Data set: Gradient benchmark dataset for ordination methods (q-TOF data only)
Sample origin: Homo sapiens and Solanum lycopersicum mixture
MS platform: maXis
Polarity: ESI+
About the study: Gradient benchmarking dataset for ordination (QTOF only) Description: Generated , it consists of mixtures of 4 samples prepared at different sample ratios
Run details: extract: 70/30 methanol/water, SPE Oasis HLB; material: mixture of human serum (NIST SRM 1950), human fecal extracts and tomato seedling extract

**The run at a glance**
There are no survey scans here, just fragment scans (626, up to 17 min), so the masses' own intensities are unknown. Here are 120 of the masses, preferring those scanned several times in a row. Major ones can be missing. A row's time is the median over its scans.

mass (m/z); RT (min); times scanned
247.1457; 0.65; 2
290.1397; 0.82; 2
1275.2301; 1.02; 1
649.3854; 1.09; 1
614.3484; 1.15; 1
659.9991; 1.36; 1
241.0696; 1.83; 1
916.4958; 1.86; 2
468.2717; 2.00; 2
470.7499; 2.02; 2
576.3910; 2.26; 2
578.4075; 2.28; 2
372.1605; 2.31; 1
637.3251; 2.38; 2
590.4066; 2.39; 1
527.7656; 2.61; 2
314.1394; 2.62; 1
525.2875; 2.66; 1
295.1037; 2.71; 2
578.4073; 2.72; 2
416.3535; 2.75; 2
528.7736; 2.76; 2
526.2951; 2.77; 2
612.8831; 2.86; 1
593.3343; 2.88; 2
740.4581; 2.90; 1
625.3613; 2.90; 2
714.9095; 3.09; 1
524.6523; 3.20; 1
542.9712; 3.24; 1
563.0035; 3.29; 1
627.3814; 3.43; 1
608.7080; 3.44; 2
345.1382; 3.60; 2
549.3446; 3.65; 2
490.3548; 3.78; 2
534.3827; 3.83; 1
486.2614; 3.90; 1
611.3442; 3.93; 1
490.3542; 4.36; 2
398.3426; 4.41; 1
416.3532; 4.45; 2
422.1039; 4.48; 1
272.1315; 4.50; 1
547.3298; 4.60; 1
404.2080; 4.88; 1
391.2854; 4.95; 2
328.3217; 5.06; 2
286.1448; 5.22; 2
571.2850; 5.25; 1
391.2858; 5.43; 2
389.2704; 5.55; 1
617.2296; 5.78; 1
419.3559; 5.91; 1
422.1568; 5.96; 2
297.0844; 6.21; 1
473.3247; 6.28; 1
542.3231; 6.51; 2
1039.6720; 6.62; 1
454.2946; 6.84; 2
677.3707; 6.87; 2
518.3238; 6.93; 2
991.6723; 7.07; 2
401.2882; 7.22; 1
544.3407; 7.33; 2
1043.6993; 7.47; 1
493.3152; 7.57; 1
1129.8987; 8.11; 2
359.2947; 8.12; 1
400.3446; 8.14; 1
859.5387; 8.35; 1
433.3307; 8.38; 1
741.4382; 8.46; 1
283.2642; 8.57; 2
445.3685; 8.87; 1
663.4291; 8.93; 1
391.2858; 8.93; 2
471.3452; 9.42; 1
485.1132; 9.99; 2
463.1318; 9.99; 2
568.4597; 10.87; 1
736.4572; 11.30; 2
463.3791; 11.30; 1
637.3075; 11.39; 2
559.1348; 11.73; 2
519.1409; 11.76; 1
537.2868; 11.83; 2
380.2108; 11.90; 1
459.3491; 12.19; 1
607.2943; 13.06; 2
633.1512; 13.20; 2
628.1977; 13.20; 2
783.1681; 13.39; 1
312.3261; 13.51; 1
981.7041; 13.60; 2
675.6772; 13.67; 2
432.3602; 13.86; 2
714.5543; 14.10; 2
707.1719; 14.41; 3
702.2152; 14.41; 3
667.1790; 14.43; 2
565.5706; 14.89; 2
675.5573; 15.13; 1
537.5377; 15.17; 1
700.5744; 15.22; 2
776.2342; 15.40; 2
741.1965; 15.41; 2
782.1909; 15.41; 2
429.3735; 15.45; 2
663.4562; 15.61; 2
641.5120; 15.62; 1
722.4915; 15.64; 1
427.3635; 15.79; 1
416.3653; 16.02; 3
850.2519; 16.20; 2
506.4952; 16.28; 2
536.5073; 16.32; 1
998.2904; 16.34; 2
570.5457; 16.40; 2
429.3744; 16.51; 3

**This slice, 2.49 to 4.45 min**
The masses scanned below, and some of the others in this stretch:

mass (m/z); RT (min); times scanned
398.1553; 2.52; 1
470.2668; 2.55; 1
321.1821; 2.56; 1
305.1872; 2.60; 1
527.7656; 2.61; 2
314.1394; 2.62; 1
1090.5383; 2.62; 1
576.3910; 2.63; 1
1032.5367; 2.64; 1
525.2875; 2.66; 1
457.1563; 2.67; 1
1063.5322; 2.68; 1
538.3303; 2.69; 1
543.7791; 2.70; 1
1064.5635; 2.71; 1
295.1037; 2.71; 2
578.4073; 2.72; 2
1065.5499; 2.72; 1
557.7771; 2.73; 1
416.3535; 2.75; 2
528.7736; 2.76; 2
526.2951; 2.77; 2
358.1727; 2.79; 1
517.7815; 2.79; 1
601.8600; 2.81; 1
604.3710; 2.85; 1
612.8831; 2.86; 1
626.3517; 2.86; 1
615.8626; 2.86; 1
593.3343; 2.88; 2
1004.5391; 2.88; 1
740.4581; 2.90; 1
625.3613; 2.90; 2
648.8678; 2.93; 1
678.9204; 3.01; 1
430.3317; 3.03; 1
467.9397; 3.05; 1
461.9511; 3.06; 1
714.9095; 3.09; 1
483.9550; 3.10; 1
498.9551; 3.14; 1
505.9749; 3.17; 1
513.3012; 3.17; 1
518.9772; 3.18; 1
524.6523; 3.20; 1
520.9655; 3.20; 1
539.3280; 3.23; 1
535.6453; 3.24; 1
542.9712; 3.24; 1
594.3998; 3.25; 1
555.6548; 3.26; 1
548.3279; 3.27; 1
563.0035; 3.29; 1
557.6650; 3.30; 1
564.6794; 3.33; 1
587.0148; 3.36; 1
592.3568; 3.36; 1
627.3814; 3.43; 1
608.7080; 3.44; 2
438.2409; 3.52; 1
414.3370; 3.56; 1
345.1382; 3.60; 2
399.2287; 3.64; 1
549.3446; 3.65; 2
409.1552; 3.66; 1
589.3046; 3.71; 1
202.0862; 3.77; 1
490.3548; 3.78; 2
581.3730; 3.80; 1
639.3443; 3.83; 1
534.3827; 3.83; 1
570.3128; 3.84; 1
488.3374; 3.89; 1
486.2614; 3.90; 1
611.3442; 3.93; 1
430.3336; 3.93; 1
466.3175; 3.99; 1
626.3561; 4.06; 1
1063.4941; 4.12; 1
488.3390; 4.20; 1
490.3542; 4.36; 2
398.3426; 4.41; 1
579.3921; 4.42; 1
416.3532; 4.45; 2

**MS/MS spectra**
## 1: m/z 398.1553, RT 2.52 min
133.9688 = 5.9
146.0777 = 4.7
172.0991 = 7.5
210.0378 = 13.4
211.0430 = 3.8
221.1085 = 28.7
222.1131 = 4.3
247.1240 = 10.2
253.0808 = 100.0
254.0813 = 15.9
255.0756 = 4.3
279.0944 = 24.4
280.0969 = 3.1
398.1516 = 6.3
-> Likely O=C(O)COCCN1CCN(C2=Nc3ccccc3Sc3ccccc32)CC1 (C21H23N3O3S, [M+H]+). Class: Benzothiazepines.
Chance of each structure for C21H23N3O3S [M+H]+: O=C(O)COCCN1CCN(C2=Nc3ccccc3Sc3ccccc32)CC1 (0.72); none of these (0.28)
Peak formulas, by exact mass: m/z 210.0378 C13H8NS+ (*C1=Nc2ccccc2Sc2ccccc21); m/z 221.1085 C15H13N2+; m/z 247.1240 C17H15N2+; m/z 253.0808 C15H13N2S+; m/z 255.0756 C14H11N2O3+; m/z 279.0944 C17H15N2S+; m/z 398.1516 C21H24N3O3S+ (precursor)

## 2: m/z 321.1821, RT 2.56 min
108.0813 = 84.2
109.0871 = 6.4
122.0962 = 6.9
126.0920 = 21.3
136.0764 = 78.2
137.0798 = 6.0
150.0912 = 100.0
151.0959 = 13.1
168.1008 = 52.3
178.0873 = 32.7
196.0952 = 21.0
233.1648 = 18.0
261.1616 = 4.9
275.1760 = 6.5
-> Likely formula C17H24N2O4 ([M+H]+, ion C17H25N2O4+).
Peak formulas, by exact mass: m/z 108.0813 C7H10N+; m/z 122.0962 C8H12N+; m/z 126.0920 C7H12NO+; m/z 136.0764 C8H10NO+; m/z 150.0912 C9H12NO+; m/z 178.0873 C10H12NO2+; m/z 233.1648 C14H21N2O+; m/z 261.1616 C15H21N2O2+; m/z 275.1760 C16H23N2O2+

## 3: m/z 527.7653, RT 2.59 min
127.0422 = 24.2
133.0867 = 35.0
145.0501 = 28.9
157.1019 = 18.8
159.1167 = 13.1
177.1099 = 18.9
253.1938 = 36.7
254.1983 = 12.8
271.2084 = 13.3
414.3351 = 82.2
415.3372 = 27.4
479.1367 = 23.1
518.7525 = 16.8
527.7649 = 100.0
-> By mass alone: 159.1167 C12H15+, 157.1019 C12H13+, 133.0867 C6H13O3+.

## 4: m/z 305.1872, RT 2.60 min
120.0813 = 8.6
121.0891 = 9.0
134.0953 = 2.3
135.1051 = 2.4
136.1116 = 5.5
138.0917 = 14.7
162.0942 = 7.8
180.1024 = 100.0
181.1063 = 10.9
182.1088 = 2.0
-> The ion is C17H25N2O3+. A better scan would help confirm this.
Peak formulas, by exact mass: m/z 120.0813 C8H10N+; m/z 136.1116 C9H14N+; m/z 138.0917 C8H12NO+; m/z 180.1024 C10H14NO2+

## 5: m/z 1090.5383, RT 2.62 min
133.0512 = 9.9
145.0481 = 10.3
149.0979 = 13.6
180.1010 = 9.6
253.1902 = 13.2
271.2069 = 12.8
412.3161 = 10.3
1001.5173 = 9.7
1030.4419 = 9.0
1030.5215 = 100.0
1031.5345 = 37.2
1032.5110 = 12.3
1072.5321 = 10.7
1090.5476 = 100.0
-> Likely formula C52H83NO23 ([M+H]+, ion C52H84NO23+).
Chance of each structure for C52H83NO23 [M+H]+: CC(=O)OC1CC(C)CNC12OC1CC3C4CC=C5CC(OC6OC(CO)C(OC7OC(CO)C(O)C(OC8OCC(O)C(O)C8O)C7OC7OC(CO)C(O)C(O)C7O)C(O)C6O)CCC5(C)C4CCC3(C)C1C2C (in silico) (0.20); none of these (0.80)
Peak formulas, by exact mass: m/z 180.1010 C10H14NO2+; m/z 271.2069 C19H27O+; m/z 1001.5173 C46H81O23+; m/z 1030.5215 C50H80NO21+; m/z 1031.5345 C50H81NO21+•; m/z 1032.5110 C50H80O22+•; m/z 1072.5321 C52H82NO22+; m/z 1090.5476 C52H84NO23+ (precursor)

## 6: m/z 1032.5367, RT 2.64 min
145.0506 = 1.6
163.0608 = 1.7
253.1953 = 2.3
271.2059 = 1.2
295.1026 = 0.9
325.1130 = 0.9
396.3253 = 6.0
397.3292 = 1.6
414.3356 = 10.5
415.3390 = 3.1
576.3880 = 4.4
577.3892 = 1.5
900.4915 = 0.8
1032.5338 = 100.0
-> Likely formula C50H81NO21 ([M+H]+, ion C50H82NO21+). Class: Steroids and steroid derivatives.
Chance of each structure for C50H81NO21 [M+H]+: Dehydrotomatine, CC1CCC2(NC1)OC1CC3C4CC=C5CC(OC6OC(CO)C(OC7OC(CO)C(O)C(OC8OCC(O)C(O)C8O)C7OC7OC(CO)C(O)C(O)C7O)C(O)C6O)CCC5(C)C4CCC3(C)C1C2C (0.29); CC1CCC2(C)C(=NC1)OC1CC3C4CCC5CC(OC6OC(CO)C(OC7OC(CO)C(O)C(OC8OCC(O)C(O)C8O)C7OC7OC(CO)C(O)C(O)C7O)C(O)C6O)CCC5(C)C4CCC3(C)C12 (0.09); CC1CC(O)C2C(C)C3C(CC4C5CC=C6CC(OC7OC(CO)C(OC8OC(CO)C(O)C(OC9OCC(O)C(O)C9O)C8OC8OC(CO)C(O)C(O)C8O)C(O)C7O)CCC6(C)C5CCC43C)N2C1 (0.06); none of these (0.56)
Peak formulas, by exact mass: m/z 145.0506 C6H9O4+; m/z 163.0608 C6H11O5+; m/z 253.1953 C19H25+; m/z 271.2059 C19H27O+; m/z 295.1026 C11H19O9+; m/z 325.1130 C12H21O10+; m/z 396.3253 C27H42NO+; m/z 414.3356 C27H44NO2+; m/z 900.4915 C45H74NO17+; m/z 1032.5338 C50H82NO21+ (precursor)

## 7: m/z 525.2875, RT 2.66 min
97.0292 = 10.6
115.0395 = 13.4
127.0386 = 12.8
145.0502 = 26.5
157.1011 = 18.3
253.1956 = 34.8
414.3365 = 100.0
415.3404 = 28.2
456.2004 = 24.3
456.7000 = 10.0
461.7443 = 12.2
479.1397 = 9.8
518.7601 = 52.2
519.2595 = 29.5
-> By mass alone: 157.1011 C12H13+, 115.0395 C5H7O3+, 97.0292 C5H5O2+.

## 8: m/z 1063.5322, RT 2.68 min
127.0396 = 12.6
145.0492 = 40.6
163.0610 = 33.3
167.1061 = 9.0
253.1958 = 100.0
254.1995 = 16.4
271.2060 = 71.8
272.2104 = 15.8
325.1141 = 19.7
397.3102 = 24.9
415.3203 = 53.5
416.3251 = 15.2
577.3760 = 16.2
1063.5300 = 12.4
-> Tentatively CC(CCC1(O)OC2CC3C4CC=C5CC(OC6OC(CO)C(OC7OC(CO)C(O)C(O)C7OC7OC(CO)C(O)C(O)C7O)C(O)C6O)CCC5(C)C4CCC3(C)C2C1C)COC1OC(CO)C(O)C(O)C1O or a related isomer (C51H84O24, [M+H-H2O]+). Class: Steroids and steroid derivatives.
Peak formulas, by exact mass: m/z 127.0396 C6H7O3+; m/z 145.0492 C6H9O4+; m/z 163.0610 C6H11O5+; m/z 167.1061 C10H15O2+; m/z 253.1958 C19H25+; m/z 271.2060 C19H27O+; m/z 325.1141 C12H21O10+; m/z 397.3102 C27H41O2+; m/z 415.3203 C27H43O3+; m/z 1063.5300 C51H83O23+ (precursor)

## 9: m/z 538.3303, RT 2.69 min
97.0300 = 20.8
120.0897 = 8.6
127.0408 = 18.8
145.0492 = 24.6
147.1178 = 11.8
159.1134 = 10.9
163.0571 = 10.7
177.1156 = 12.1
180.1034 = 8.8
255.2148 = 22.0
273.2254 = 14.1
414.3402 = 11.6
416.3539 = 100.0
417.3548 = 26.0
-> By mass alone: 147.1178 C11H15+.

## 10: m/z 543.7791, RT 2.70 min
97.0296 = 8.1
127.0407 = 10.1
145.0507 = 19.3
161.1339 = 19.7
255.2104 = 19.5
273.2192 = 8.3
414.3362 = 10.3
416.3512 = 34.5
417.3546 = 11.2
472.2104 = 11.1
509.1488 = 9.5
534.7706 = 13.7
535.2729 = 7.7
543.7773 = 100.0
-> By mass alone: 161.1339 C12H17+, 97.0296 C5H5O2+.

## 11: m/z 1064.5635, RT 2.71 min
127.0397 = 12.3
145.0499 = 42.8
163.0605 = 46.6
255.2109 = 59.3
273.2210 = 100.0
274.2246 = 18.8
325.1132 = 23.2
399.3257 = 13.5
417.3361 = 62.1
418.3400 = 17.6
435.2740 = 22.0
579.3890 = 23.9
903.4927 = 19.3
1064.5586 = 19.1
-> Ion formula probably C51H84NO22+. What was isolated is the M+2 isotope of that ion.

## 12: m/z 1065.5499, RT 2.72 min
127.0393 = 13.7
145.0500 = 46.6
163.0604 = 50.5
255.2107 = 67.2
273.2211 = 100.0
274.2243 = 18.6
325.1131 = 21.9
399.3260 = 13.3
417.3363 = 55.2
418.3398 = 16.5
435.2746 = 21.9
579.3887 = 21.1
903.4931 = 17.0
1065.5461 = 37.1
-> Ion formula probably C51H83O23+. Class: Steroids and steroid derivatives. What was isolated is the M+2 isotope of that ion.

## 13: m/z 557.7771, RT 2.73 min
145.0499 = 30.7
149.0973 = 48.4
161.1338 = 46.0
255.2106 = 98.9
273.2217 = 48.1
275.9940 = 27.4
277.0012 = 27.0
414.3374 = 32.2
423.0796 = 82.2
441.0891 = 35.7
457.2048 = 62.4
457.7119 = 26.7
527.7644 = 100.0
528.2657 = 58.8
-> Losses from the precursor: CH2O to 527.7644. By mass alone: 161.1338 C12H17+, 149.0973 C10H13O+.

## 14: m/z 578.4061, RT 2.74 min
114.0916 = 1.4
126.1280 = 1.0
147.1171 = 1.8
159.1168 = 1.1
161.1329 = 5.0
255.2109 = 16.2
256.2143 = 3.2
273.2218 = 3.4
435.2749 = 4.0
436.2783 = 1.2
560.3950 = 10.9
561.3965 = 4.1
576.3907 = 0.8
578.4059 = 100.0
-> Likely CC1CCC2(NC1)OC1CC3C4CCC5CC(OC6OC(CO)C(O)C(O)C6O)CCC5(C)C4CCC3(C)C1C2C or a close isomer (C33H55NO7, [M+H]+). Class: Steroids and steroid derivatives.
Peak formulas, by exact mass: m/z 114.0916 C6H12NO+; m/z 126.1280 C8H16N+; m/z 147.1171 C11H15+; m/z 159.1168 C12H15+; m/z 161.1329 C12H17+; m/z 255.2109 C19H27+; m/z 273.2218 C19H29O+; m/z 435.2749 C25H39O6+; m/z 560.3950 C33H54NO6+; m/z 578.4059 C33H56NO7+ (precursor)

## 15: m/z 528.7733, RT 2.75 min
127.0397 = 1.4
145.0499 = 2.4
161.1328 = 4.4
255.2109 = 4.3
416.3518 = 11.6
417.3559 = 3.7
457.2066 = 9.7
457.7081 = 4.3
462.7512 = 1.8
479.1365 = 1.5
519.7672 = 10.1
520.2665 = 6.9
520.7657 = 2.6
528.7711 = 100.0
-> By mass alone: 161.1328 C12H17+, 127.0397 C6H7O3+.

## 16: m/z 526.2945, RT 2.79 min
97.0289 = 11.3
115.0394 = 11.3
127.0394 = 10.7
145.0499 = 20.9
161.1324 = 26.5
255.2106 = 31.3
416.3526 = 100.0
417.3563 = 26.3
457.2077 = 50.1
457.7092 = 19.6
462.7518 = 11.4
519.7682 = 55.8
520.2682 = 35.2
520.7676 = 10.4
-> By mass alone: 161.1324 C12H17+, 115.0394 C5H7O3+.

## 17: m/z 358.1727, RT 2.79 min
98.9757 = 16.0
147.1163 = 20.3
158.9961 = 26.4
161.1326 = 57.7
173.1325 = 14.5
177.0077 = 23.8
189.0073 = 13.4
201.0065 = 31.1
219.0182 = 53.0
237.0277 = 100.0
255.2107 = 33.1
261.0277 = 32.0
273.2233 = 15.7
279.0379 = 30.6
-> Likely calcium adduct ion: CaC10H30N4O7+.

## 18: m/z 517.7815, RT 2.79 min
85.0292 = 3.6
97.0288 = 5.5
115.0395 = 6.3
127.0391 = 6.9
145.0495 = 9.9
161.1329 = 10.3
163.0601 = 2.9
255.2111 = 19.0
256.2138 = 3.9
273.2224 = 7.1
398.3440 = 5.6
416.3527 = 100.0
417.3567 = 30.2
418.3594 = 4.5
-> By mass alone: 161.1329 C12H17+, 115.0395 C5H7O3+.

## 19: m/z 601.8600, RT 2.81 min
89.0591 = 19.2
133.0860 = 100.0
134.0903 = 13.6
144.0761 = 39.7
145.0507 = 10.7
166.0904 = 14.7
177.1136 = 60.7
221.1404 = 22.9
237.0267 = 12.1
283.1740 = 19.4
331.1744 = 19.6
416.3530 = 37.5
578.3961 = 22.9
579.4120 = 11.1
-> By mass alone: 144.0761 C5H10N3O2+, 89.0591 C4H9O2+.

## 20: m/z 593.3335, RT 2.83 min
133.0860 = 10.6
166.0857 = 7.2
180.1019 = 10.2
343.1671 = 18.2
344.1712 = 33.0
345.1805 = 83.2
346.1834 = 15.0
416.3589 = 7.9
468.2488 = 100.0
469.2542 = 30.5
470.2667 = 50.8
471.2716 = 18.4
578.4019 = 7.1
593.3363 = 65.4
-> [M+H]+ of C33H44N4O6; best candidate, uncertain: Urobilinogen, CCC1=C(C)C(Cc2[nH]c(Cc3[nH]c(CC4NC(=O)C(C)=C4CC)c(C)c3CCC(=O)O)c(CCC(=O)O)c2C)NC1=O. Class: Tetrapyrroles and derivatives.
Chance of each structure for C33H44N4O6 [M+H]+: Urobilinogen, CCC1=C(C)C(Cc2[nH]c(Cc3[nH]c(CC4NC(=O)C(C)=C4CC)c(C)c3CCC(=O)O)c(CCC(=O)O)c2C)NC1=O (0.57); CCC=C(C)C(Cc1[nH]c(C=C2N=C(CC3NC(=O)C(C)=C3CC)C(C)=C2CCC(=O)O)c(CCC(=O)O)c1C)NC=O (0.04); CCC1=C(C)C(Cc2[nH]c(Cc3[nH]c(CC4NC(=O)C(CC)=C4C)c(C)c3CCC(=O)O)c(CCC(=O)O)c2C)NC1=O (0.04); none of these (0.35)
Peak formulas, by exact mass: m/z 166.0857 C9H12NO2+; m/z 180.1019 C10H14NO2+; m/z 343.1671 C19H23N2O4+; m/z 345.1805 C19H25N2O4+; m/z 468.2488 C26H34N3O5+; m/z 593.3363 C33H45N4O6+ (precursor)

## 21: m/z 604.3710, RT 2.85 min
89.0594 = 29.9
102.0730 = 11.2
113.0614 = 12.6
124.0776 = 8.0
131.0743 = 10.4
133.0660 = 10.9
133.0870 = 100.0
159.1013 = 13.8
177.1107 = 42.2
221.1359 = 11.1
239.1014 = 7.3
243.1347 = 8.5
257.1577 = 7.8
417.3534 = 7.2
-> Ion formula probably C30H54NO11+.
Peak formulas, by exact mass: m/z 89.0594 C4H9O2+; m/z 131.0743 C9H9N+•; m/z 133.0660 C9H9O+; m/z 133.0870 C6H13O3+; m/z 159.1013 C8H15O3+

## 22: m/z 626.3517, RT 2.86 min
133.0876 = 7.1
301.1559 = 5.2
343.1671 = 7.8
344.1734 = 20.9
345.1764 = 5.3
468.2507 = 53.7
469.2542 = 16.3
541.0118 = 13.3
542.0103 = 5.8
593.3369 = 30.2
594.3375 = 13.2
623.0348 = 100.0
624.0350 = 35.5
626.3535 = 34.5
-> Ion formula probably C30H53NNaO11+. Another ion of the same compound would help confirm this. Some main peaks are unassigned, so the spectrum may be mixed.

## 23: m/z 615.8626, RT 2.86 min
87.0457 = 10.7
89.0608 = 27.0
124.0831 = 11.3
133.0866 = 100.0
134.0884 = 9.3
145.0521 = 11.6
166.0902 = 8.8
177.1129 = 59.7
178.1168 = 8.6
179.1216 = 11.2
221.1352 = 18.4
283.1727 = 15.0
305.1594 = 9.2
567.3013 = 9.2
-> By mass alone: 133.0866 C6H13O3+, 89.0608 C4H9O2+.

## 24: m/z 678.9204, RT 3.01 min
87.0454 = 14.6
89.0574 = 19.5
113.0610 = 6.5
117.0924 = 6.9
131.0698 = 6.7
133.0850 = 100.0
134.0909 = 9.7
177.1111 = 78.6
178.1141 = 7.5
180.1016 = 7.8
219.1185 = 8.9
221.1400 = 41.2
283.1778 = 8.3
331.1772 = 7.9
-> By mass alone: 113.0610 C6H9O2+.

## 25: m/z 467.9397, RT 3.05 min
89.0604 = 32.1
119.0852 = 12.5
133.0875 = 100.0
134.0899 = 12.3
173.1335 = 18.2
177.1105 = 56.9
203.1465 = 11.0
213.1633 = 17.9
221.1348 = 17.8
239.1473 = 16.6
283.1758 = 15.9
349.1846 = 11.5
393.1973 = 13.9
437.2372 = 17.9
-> By mass alone: 173.1335 C13H17+, 119.0852 C9H11+, 89.0604 C4H9O2+.

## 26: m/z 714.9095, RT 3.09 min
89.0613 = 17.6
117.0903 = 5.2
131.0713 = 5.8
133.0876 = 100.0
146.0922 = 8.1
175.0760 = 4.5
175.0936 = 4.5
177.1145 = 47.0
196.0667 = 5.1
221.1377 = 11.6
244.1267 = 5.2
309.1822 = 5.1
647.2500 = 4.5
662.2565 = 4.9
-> By mass alone: 146.0922 C5H12N3O2+, 131.0713 C6H11O3+.

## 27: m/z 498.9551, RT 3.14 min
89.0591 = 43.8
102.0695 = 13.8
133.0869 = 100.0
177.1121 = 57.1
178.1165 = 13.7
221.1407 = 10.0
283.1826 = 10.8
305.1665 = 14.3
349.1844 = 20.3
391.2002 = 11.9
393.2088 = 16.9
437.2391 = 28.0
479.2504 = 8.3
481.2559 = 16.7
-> By mass alone: 133.0869 C6H13O3+, 89.0591 C4H9O2+.

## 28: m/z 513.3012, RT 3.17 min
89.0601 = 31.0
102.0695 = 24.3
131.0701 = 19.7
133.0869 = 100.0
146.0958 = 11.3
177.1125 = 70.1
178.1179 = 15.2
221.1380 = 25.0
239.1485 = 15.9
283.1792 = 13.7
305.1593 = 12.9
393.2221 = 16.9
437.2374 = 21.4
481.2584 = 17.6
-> By mass alone: 133.0869 C6H13O3+, 89.0601 C4H9O2+.

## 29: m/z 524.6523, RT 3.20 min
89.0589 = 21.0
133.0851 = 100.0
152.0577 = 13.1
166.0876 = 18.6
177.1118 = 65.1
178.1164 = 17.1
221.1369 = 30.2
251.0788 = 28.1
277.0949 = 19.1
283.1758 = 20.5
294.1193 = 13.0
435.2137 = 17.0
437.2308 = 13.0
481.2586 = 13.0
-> By mass alone: 166.0876 C9H12NO2+, 89.0589 C4H9O2+.

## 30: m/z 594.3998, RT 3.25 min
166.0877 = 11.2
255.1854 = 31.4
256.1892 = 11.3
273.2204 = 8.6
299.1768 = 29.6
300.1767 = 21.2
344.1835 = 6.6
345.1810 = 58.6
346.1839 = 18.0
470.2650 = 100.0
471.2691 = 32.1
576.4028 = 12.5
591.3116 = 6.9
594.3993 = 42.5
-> The ion is C33H56NO8+. A better scan would help confirm this.

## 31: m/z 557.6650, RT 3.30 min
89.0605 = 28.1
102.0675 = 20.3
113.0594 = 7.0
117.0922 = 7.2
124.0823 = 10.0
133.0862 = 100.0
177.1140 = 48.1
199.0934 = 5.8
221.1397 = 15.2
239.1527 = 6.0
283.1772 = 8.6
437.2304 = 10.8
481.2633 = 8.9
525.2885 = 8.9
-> By mass alone: 117.0922 C6H13O2+, 89.0605 C4H9O2+.

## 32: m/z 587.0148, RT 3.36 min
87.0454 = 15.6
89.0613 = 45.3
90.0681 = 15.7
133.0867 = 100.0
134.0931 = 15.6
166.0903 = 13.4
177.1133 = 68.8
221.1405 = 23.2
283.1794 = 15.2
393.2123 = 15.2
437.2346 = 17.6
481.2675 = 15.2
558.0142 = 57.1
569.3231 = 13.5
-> By mass alone: 133.0867 C6H13O3+, 87.0454 C4H7O2+.

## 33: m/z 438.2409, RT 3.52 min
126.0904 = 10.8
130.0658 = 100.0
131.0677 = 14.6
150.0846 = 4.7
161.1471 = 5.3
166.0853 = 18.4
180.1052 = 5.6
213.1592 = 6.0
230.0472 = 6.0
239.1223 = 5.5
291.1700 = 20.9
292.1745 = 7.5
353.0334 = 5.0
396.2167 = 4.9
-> Likely formula C25H31N3O4 ([M+H]+, ion C25H32N3O4+).
Peak formulas, by exact mass: m/z 126.0904 C7H12NO+; m/z 130.0658 C9H8N+; m/z 213.1592 C11H21N2O2+; m/z 291.1700 C16H23N2O3+; m/z 396.2167 C24H30NO4+

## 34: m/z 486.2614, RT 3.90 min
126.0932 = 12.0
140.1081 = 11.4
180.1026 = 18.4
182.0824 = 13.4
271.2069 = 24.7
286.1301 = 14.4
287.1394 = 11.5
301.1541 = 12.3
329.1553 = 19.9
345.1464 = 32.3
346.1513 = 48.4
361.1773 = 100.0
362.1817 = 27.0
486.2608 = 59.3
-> Likely formula C26H35N3O6 ([M+H]+, ion C26H36N3O6+).
Peak formulas, by exact mass: m/z 140.1081 C8H14NO+; m/z 180.1026 C10H14NO2+; m/z 182.0824 C9H12NO3+; m/z 271.2069 C19H27O+; m/z 286.1301 C13H20NO6+; m/z 287.1394 C16H19N2O3+; m/z 301.1541 C17H21N2O3+; m/z 329.1553 C23H21O2+; m/z 345.1464 C18H21N2O5+; m/z 346.1513 C18H22N2O5+•; m/z 361.1773 C19H25N2O5+; m/z 486.2608 C26H36N3O6+ (precursor)

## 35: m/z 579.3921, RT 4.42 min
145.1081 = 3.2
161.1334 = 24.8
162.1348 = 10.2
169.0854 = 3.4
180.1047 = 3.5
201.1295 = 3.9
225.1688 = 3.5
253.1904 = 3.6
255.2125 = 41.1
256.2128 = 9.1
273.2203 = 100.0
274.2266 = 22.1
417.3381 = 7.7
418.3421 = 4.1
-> Likely Timosaponin a1, CC1CCC2(OC1)OC1CC3C4CCC5CC(OC6OC(CO)C(O)C(O)C6O)CCC5(C)C4CCC3(C)C1C2C or a close isomer (C33H54O8, [M+H]+).
Chance of each structure: Timosaponin a1, CC1CCC2(OC1)OC1CC3C4CCC5CC(OC6OC(CO)C(O)C(O)C6O)CCC5(C)C4CCC3(C)C1C2C as [M+H]+ (0.20); Asparagoside B, CC(CCC1(O)OC2CC3C4CCC5CC(O)CCC5(C)C4CCC3(C)C2C1C)COC1OC(CO)C(O)C(O)C1O as [M+H-H2O]+ (0.07); none of these (0.73)
Peak formulas, by exact mass: m/z 161.1334 C12H17+; m/z 255.2125 C19H27+; m/z 273.2203 C19H29O+; m/z 417.3381 C27H45O3+

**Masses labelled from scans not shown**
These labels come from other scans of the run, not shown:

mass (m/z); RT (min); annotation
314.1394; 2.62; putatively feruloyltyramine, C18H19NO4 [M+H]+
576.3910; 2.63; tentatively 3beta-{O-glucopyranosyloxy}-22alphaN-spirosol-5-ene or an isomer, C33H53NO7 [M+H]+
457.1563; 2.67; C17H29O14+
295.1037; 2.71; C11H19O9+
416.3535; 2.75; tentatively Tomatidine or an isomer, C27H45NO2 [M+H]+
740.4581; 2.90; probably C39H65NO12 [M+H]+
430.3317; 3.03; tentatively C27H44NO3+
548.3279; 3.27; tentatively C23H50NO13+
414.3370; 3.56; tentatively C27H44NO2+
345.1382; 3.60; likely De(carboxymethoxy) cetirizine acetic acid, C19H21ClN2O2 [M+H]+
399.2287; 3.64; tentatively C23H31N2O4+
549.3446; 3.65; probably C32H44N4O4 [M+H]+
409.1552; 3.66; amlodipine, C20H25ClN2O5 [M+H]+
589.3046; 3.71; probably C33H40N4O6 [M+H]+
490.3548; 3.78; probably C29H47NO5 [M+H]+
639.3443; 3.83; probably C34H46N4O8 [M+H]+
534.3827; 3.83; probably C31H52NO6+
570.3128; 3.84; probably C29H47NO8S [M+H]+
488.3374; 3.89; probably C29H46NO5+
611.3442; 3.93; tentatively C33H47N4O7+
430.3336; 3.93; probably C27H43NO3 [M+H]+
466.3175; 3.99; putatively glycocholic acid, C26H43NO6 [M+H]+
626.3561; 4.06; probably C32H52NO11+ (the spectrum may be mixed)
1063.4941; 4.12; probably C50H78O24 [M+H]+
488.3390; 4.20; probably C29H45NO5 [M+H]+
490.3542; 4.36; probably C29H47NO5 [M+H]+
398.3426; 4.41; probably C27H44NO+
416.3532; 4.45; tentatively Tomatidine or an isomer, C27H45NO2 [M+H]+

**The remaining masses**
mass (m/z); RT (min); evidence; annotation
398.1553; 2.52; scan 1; likely O=C(O)COCCN1CCN(C2=Nc3ccccc3Sc3ccccc32)CC1, C21H23N3O3S [M+H]+
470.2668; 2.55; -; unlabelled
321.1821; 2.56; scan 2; probably C17H24N2O4 [M+H]+
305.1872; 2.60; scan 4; probably C17H25N2O3+
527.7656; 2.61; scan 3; unlabelled
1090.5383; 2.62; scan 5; probably C52H83NO23 [M+H]+
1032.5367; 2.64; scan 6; probably C50H81NO21 [M+H]+
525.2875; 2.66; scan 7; unlabelled
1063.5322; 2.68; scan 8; tentatively CC(CCC1(O)OC2CC3C4CC=C5CC(OC6OC(CO)C(OC7OC(CO)C(O)C(O)C7OC7OC(CO)C(O)C(O)C7O)C(O)C6O)CCC5(C)C4CCC3(C)C2C1C)COC1OC(CO)C(O)C(O)C1O or an isomer, C51H84O24 [M+H-H2O]+
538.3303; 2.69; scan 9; unlabelled
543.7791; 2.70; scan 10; unlabelled
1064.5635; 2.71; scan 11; perhaps an isotope peak of C51H84NO22+
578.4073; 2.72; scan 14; likely CC1CCC2(NC1)OC1CC3C4CCC5CC(OC6OC(CO)C(O)C(O)C6O)CCC5(C)C4CCC3(C)C1C2C or an isomer, C33H55NO7 [M+H]+
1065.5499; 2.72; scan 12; perhaps an isotope peak of C51H83O23+
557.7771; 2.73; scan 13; unlabelled
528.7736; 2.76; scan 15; unlabelled
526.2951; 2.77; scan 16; unlabelled
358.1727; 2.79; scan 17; probably a calcium adduct ion
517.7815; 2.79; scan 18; unlabelled
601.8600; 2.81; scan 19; unlabelled
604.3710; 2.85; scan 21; tentatively C30H54NO11+
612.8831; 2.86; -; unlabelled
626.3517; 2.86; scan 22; tentatively C30H53NNaO11+ (the spectrum may be mixed)
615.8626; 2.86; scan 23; unlabelled
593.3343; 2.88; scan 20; tentatively Urobilinogen, C33H44N4O6 [M+H]+
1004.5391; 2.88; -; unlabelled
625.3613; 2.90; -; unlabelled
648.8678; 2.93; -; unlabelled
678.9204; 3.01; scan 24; unlabelled
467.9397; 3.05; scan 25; unlabelled
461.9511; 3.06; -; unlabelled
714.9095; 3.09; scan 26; unlabelled
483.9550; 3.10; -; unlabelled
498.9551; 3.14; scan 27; unlabelled
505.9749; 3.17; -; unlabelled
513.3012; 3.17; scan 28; unlabelled
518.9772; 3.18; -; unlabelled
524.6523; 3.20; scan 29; unlabelled
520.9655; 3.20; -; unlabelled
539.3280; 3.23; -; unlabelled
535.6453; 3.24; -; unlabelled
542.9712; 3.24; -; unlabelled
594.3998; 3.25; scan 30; probably C33H56NO8+
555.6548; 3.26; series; likely an ethoxylated polymer, in a series 44.026 Da apart in neutral mass
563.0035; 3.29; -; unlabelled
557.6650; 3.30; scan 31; unlabelled
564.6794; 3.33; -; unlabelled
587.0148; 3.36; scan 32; unlabelled
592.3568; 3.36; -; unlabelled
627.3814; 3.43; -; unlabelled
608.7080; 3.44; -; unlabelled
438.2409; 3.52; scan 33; probably C25H31N3O4 [M+H]+
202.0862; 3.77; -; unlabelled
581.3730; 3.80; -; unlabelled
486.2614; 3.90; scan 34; probably C26H35N3O6 [M+H]+
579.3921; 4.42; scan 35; likely Timosaponin a1 or an isomer, C33H54O8 [M+H]+